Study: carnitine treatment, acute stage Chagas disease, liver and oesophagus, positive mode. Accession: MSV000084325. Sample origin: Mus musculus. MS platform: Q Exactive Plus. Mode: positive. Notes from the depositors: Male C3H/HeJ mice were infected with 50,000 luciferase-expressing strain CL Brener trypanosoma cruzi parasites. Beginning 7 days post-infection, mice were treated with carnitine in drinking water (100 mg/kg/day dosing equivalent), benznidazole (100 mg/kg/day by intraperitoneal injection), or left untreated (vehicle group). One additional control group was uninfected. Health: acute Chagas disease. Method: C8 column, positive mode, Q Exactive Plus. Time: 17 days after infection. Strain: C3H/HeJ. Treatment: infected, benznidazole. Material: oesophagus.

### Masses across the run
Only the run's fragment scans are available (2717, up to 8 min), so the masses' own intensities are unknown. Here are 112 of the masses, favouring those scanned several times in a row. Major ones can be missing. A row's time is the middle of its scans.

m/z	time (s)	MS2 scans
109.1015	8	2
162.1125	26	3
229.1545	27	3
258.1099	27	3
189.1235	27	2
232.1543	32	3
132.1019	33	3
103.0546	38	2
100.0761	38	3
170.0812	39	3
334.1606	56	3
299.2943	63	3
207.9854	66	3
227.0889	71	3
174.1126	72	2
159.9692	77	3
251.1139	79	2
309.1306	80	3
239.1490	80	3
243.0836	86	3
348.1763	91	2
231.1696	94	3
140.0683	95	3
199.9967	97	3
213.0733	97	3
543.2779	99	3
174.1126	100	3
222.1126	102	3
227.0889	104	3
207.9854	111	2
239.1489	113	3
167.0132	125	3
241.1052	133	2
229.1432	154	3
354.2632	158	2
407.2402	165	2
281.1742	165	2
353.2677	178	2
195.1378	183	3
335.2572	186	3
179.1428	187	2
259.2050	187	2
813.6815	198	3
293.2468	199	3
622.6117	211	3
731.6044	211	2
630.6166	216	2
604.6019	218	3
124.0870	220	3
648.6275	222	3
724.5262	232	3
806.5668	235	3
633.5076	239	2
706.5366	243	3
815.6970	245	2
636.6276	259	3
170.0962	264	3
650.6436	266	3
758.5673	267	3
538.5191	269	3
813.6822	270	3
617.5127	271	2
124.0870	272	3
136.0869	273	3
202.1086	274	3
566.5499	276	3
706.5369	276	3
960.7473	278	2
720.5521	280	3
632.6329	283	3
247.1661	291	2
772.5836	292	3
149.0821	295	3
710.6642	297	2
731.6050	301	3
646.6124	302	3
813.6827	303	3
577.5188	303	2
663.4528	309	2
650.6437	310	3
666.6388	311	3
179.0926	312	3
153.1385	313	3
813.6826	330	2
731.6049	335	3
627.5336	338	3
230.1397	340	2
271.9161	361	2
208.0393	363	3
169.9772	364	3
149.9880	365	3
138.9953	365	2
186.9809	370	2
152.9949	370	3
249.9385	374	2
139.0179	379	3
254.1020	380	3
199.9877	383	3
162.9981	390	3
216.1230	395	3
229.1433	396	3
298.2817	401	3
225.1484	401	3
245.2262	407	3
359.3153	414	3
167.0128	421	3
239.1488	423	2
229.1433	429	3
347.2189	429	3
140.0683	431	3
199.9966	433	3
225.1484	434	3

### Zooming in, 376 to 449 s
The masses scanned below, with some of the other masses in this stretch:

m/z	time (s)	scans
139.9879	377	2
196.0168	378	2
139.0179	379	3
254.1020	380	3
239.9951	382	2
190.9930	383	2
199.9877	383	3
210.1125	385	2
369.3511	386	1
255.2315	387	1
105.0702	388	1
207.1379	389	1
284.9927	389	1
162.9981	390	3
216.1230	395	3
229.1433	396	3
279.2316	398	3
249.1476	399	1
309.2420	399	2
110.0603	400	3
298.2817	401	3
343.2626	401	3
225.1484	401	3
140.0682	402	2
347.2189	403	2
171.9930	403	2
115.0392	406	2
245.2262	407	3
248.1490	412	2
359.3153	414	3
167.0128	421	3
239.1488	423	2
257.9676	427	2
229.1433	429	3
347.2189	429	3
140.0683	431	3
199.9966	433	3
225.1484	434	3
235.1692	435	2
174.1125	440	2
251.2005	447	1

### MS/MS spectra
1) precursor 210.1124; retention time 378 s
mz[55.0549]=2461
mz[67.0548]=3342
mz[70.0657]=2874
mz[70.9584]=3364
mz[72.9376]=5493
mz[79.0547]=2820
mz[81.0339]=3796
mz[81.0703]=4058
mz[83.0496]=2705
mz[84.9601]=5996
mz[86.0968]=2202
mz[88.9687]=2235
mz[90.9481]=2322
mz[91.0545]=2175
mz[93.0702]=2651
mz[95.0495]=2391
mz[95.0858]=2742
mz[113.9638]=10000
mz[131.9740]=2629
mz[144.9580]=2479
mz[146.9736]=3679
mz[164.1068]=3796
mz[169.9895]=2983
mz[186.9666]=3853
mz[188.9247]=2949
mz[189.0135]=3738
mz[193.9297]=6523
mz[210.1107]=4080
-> Ion formula probably C11H16NO3+. This scan alone may not settle the call. Some main peaks are unassigned, so the spectrum may be mixed.

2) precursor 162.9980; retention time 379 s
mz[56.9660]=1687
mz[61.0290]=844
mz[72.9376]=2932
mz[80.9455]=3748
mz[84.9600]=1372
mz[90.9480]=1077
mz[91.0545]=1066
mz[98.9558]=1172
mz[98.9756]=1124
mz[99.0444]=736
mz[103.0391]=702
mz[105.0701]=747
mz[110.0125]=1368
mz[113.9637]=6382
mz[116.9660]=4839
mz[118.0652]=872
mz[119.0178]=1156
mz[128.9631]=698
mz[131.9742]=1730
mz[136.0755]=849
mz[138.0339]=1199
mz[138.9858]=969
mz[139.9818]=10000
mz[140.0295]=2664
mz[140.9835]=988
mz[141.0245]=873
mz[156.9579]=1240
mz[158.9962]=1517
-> Reads as inorganic or metal-containing ion.

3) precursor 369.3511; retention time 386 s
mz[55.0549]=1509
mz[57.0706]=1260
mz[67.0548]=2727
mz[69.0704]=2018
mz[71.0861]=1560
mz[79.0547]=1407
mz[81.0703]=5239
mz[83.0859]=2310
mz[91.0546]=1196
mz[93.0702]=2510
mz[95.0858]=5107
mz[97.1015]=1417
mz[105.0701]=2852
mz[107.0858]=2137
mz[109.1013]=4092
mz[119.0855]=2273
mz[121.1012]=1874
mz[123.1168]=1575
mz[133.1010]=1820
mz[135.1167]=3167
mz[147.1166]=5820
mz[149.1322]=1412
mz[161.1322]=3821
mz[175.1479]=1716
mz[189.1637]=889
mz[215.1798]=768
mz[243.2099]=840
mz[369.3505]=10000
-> The ion is C27H45+. Likely class: Steroids and steroid derivatives.
Peak formulas, by exact mass: 55.0549 = C4H7+; 57.0706 = C4H9+; 67.0548 = C5H7+; 69.0704 = C5H9+; 71.0861 = C5H11+; 79.0547 = C6H7+; 81.0703 = C6H9+; 83.0859 = C6H11+; 91.0546 = C7H7+; 93.0702 = C7H9+; 95.0858 = C7H11+; 97.1015 = C7H13+; 105.0701 = C8H9+; 107.0858 = C8H11+; 109.1013 = C8H13+; 119.0855 = C9H11+; 123.1168 = C9H15+; 133.1010 = C10H13+; 135.1167 = C10H15+; 147.1166 = C11H15+; 149.1322 = C11H17+; 161.1322 = C12H17+; 175.1479 = C13H19+; 189.1637 = C14H21+; 215.1798 = C16H23+; 369.3505 = C27H45+ (precursor)

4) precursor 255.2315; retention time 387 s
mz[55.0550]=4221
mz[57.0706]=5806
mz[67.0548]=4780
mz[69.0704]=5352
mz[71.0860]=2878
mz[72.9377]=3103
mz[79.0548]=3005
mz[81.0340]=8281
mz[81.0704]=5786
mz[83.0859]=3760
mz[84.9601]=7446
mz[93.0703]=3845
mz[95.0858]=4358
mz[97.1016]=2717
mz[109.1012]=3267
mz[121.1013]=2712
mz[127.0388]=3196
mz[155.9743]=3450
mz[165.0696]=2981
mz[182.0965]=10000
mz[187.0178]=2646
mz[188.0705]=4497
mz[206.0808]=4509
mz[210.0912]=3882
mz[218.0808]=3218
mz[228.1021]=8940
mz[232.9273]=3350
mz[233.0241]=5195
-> C16H31O2+; most likely C16H30O2 as [M+H]+. No structure assigned. Some main peaks are unassigned, so the spectrum may be mixed.

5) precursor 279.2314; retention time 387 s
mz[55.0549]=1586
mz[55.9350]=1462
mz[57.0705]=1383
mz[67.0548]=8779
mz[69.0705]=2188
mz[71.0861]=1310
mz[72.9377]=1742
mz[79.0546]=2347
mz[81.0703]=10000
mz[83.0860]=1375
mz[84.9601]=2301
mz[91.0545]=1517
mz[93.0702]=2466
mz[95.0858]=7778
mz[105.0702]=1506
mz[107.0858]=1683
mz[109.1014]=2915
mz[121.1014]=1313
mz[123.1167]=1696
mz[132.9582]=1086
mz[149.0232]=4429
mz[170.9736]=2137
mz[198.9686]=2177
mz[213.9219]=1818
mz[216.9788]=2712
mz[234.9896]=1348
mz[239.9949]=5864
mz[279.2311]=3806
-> The ion is C18H31O2+. Likely class: Fatty Acyls.
Peak formulas, by exact mass: 55.0549 = C4H7+; 57.0705 = C4H9+; 67.0548 = C5H7+; 69.0705 = C5H9+; 71.0861 = C5H11+; 79.0546 = C6H7+; 81.0703 = C6H9+; 83.0860 = C6H11+; 91.0545 = C7H7+; 93.0702 = C7H9+; 95.0858 = C7H11+; 105.0702 = C8H9+; 107.0858 = C8H11+; 109.1014 = C8H13+; 123.1167 = C9H15+; 279.2311 = C18H31O2+ (precursor)

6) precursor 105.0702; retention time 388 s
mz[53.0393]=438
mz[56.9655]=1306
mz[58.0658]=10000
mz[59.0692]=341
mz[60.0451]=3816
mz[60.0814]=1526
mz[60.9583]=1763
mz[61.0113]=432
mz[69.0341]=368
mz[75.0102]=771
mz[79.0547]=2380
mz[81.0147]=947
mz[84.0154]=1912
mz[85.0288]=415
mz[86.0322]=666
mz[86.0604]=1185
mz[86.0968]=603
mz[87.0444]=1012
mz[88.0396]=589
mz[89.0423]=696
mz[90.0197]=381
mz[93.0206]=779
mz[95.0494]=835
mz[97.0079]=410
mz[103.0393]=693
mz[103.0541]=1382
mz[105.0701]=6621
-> Ion formula probably C8H9+. The call may need more than this one scan. Some main peaks are unassigned, so the spectrum may be mixed.

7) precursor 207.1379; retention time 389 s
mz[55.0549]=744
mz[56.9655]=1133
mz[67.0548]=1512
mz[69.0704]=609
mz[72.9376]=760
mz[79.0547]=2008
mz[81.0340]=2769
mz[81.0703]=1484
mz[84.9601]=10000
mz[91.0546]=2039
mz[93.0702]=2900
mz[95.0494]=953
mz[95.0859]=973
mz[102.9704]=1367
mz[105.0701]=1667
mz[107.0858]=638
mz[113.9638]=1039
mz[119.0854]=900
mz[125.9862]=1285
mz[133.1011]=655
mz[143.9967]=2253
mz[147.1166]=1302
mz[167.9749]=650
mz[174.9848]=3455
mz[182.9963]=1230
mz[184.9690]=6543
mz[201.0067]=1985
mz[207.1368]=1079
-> Ion formula probably C13H19O2+. Some main peaks are unassigned, so the spectrum may be mixed.

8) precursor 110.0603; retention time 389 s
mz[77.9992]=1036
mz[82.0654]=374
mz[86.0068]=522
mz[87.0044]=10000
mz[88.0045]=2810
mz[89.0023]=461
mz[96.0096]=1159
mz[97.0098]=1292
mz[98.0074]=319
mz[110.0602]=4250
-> The ion is C6H8NO+. This scan alone may not settle the call. Some main peaks are unassigned, so the spectrum may be mixed.

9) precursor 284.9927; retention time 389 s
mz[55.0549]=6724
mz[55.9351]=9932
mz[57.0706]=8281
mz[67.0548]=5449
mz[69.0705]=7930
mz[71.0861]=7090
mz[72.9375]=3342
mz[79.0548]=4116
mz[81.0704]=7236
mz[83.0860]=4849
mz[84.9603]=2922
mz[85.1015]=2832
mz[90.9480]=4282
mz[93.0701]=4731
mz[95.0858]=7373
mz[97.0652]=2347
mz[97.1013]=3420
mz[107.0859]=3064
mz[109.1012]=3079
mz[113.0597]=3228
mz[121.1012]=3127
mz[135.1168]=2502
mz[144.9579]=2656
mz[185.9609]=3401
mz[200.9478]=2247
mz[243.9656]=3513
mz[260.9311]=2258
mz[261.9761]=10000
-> Probably not a sample metabolite as such: iron adduct ion, FeC9H11NO6+.

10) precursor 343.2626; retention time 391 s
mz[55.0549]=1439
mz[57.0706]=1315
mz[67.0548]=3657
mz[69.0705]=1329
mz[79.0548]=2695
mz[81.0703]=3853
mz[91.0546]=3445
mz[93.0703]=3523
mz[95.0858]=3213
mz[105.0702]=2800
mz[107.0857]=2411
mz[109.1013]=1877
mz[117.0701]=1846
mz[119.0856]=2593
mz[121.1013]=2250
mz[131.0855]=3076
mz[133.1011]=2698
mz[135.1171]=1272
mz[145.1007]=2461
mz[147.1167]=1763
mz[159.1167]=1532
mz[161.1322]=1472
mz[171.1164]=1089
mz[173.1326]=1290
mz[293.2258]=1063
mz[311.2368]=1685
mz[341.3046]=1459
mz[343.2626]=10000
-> The ion is C23H35O2+. Likely class: Fatty Acyls.
Peak formulas, by exact mass: 55.0549 = C4H7+; 57.0706 = C4H9+; 67.0548 = C5H7+; 69.0705 = C5H9+; 79.0548 = C6H7+; 81.0703 = C6H9+; 91.0546 = C7H7+; 93.0703 = C7H9+; 95.0858 = C7H11+; 105.0702 = C8H9+; 107.0857 = C8H11+; 109.1013 = C8H13+; 117.0701 = C9H9+; 119.0856 = C9H11+; 131.0855 = C10H11+; 133.1011 = C10H13+; 135.1171 = C10H15+; 145.1007 = C11H13+; 147.1167 = C11H15+; 159.1167 = C12H15+; 161.1322 = C12H17+; 171.1164 = C13H15+; 173.1326 = C13H17+; 293.2258 = C22H29+; 311.2368 = C22H31O+ (loss of CH4O); 343.2626 = C23H35O2+ (precursor)

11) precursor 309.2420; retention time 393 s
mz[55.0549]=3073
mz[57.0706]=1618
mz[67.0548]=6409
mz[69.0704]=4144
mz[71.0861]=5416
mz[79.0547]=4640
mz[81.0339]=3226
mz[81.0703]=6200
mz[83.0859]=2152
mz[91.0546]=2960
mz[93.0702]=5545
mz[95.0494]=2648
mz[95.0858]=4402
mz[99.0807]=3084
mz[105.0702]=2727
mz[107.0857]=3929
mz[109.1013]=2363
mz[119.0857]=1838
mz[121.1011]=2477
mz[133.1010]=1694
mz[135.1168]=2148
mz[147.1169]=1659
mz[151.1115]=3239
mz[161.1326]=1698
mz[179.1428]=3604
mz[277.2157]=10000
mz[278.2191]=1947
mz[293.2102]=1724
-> The ion is C19H33O3+. Likely class: Fatty Acyls.
Peak formulas, by exact mass: 55.0549 = C4H7+; 57.0706 = C4H9+; 67.0548 = C5H7+; 69.0704 = C5H9+; 71.0861 = C5H11+; 79.0547 = C6H7+; 81.0339 = C5H5O+; 81.0703 = C6H9+; 83.0859 = C6H11+; 91.0546 = C7H7+; 93.0702 = C7H9+; 95.0494 = C6H7O+; 95.0858 = C7H11+; 99.0807 = C6H11O+; 105.0702 = C8H9+; 107.0857 = C8H11+; 109.1013 = C8H13+; 119.0857 = C9H11+; 133.1010 = C10H13+; 135.1168 = C10H15+; 147.1169 = C11H15+; 151.1115 = C10H15O+; 161.1326 = C12H17+; 179.1428 = C12H19O+; 277.2157 = C18H29O2+ (loss of CH4O)

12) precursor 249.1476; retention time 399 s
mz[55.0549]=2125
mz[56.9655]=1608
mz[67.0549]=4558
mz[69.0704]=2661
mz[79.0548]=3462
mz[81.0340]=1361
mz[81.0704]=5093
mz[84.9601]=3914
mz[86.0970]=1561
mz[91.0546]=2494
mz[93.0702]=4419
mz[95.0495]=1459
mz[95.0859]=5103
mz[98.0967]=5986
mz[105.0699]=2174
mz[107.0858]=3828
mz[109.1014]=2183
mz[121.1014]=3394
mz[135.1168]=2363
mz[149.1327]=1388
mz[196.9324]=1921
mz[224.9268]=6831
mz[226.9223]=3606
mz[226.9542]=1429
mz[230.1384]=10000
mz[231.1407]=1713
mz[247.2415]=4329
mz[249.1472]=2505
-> By mass alone: 149.1327 C11H17+, 135.1168 C10H15+, 109.1014 C8H13+, 107.0858 C8H11+, 105.0699 C8H9+, 98.0967 C6H12N+, 95.0859 C7H11+, 95.0495 C6H7O+, 93.0702 C7H9+, 91.0546 C7H7+, 86.0970 C5H12N+, 81.0704 C6H9+, 81.0340 C5H5O+, 79.0548 C6H7+, 69.0704 C5H9+, 67.0549 C5H7+, 55.0549 C4H7+.

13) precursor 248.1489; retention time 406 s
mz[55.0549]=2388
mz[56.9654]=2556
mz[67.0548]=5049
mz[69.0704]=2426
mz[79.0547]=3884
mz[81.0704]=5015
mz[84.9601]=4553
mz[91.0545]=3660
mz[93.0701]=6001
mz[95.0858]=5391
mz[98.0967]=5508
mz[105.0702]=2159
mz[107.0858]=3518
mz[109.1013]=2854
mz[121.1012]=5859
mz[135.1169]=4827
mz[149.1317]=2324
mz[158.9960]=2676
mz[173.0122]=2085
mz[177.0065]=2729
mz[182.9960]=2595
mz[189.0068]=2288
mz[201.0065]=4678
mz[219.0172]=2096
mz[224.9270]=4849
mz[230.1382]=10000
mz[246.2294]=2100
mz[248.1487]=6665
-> Ion formula probably C11H22NO5+.
Peak formulas, by exact mass: 55.0549 = C4H7+; 67.0548 = C5H7+; 69.0704 = C5H9+; 79.0547 = C6H7+; 81.0704 = C6H9+; 91.0545 = C7H7+; 93.0701 = C7H9+; 95.0858 = C7H11+; 98.0967 = C6H12N+; 105.0702 = C8H9+; 107.0858 = C8H11+; 109.1013 = C8H13+; 135.1169 = C10H15+; 230.1382 = C11H20NO4+ (loss of H2O); 248.1487 = C11H22NO5+ (precursor)

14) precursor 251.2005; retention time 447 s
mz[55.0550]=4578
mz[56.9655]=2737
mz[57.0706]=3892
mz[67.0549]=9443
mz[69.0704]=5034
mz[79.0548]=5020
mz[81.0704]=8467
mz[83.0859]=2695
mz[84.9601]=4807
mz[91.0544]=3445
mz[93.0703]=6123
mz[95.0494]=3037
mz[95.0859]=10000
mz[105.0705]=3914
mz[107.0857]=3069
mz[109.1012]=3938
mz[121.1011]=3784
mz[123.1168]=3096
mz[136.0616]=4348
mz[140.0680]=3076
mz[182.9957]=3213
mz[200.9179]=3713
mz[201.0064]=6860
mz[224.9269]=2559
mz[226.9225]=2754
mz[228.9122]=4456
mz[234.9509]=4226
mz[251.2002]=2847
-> The ion is C16H27O2+.
Ranked candidates for C16H26O2 [M+H]+: 0.10 Sclareolide, CC1(C)CCCC2(C)C1CCC1(C)OC(=O)CC12; 0.90 other
Peak formulas, by exact mass: 55.0550 = C4H7+; 57.0706 = C4H9+; 67.0549 = C5H7+; 69.0704 = C5H9+; 79.0548 = C6H7+; 81.0704 = C6H9+; 83.0859 = C6H11+; 91.0544 = C7H7+; 93.0703 = C7H9+; 95.0494 = C6H7O+; 95.0859 = C7H11+; 105.0705 = C8H9+; 107.0857 = C8H11+; 109.1012 = C8H13+; 123.1168 = C9H15+; 251.2002 = C16H27O2+ (precursor)

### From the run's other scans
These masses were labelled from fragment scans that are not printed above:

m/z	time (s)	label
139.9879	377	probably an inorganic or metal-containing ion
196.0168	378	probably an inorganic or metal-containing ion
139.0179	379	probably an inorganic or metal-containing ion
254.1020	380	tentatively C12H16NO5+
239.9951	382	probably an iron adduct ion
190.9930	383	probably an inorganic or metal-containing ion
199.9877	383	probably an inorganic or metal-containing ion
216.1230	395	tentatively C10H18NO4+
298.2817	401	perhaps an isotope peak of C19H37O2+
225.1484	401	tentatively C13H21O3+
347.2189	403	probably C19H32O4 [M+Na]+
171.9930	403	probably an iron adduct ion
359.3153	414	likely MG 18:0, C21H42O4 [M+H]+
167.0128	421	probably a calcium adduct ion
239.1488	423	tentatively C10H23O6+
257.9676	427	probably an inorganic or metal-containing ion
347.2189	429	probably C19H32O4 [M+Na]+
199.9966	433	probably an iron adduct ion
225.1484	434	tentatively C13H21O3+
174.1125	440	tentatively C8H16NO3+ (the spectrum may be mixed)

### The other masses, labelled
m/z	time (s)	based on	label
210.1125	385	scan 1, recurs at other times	tentatively C11H16NO3+ (the spectrum may be mixed) (perhaps background, or a peak's tail)
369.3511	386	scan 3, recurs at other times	C27H45+ (perhaps background, or a peak's tail)
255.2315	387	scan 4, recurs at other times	probably C16H30O2 [M+H]+ (the spectrum may be mixed) (perhaps background, or a peak's tail)
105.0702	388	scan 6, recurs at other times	tentatively C8H9+ (the spectrum may be mixed) (perhaps background, or a peak's tail)
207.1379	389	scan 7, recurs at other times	tentatively C13H19O2+ (the spectrum may be mixed) (perhaps background, or a peak's tail)
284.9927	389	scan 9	probably an iron adduct ion
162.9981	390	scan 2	probably an inorganic or metal-containing ion
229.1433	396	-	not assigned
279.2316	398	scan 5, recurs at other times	C18H31O2+ (perhaps background, or a peak's tail)
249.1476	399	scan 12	not assigned
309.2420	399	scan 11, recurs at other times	C19H33O3+ (perhaps background, or a peak's tail)
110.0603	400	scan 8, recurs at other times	probably C6H8NO+ (the spectrum may be mixed) (perhaps background, or a peak's tail)
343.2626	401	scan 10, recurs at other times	C23H35O2+ (perhaps background, or a peak's tail)
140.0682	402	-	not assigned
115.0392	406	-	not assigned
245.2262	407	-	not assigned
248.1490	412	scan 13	tentatively C11H22NO5+
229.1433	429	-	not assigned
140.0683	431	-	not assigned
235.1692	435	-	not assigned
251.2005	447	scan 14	C16H27O2+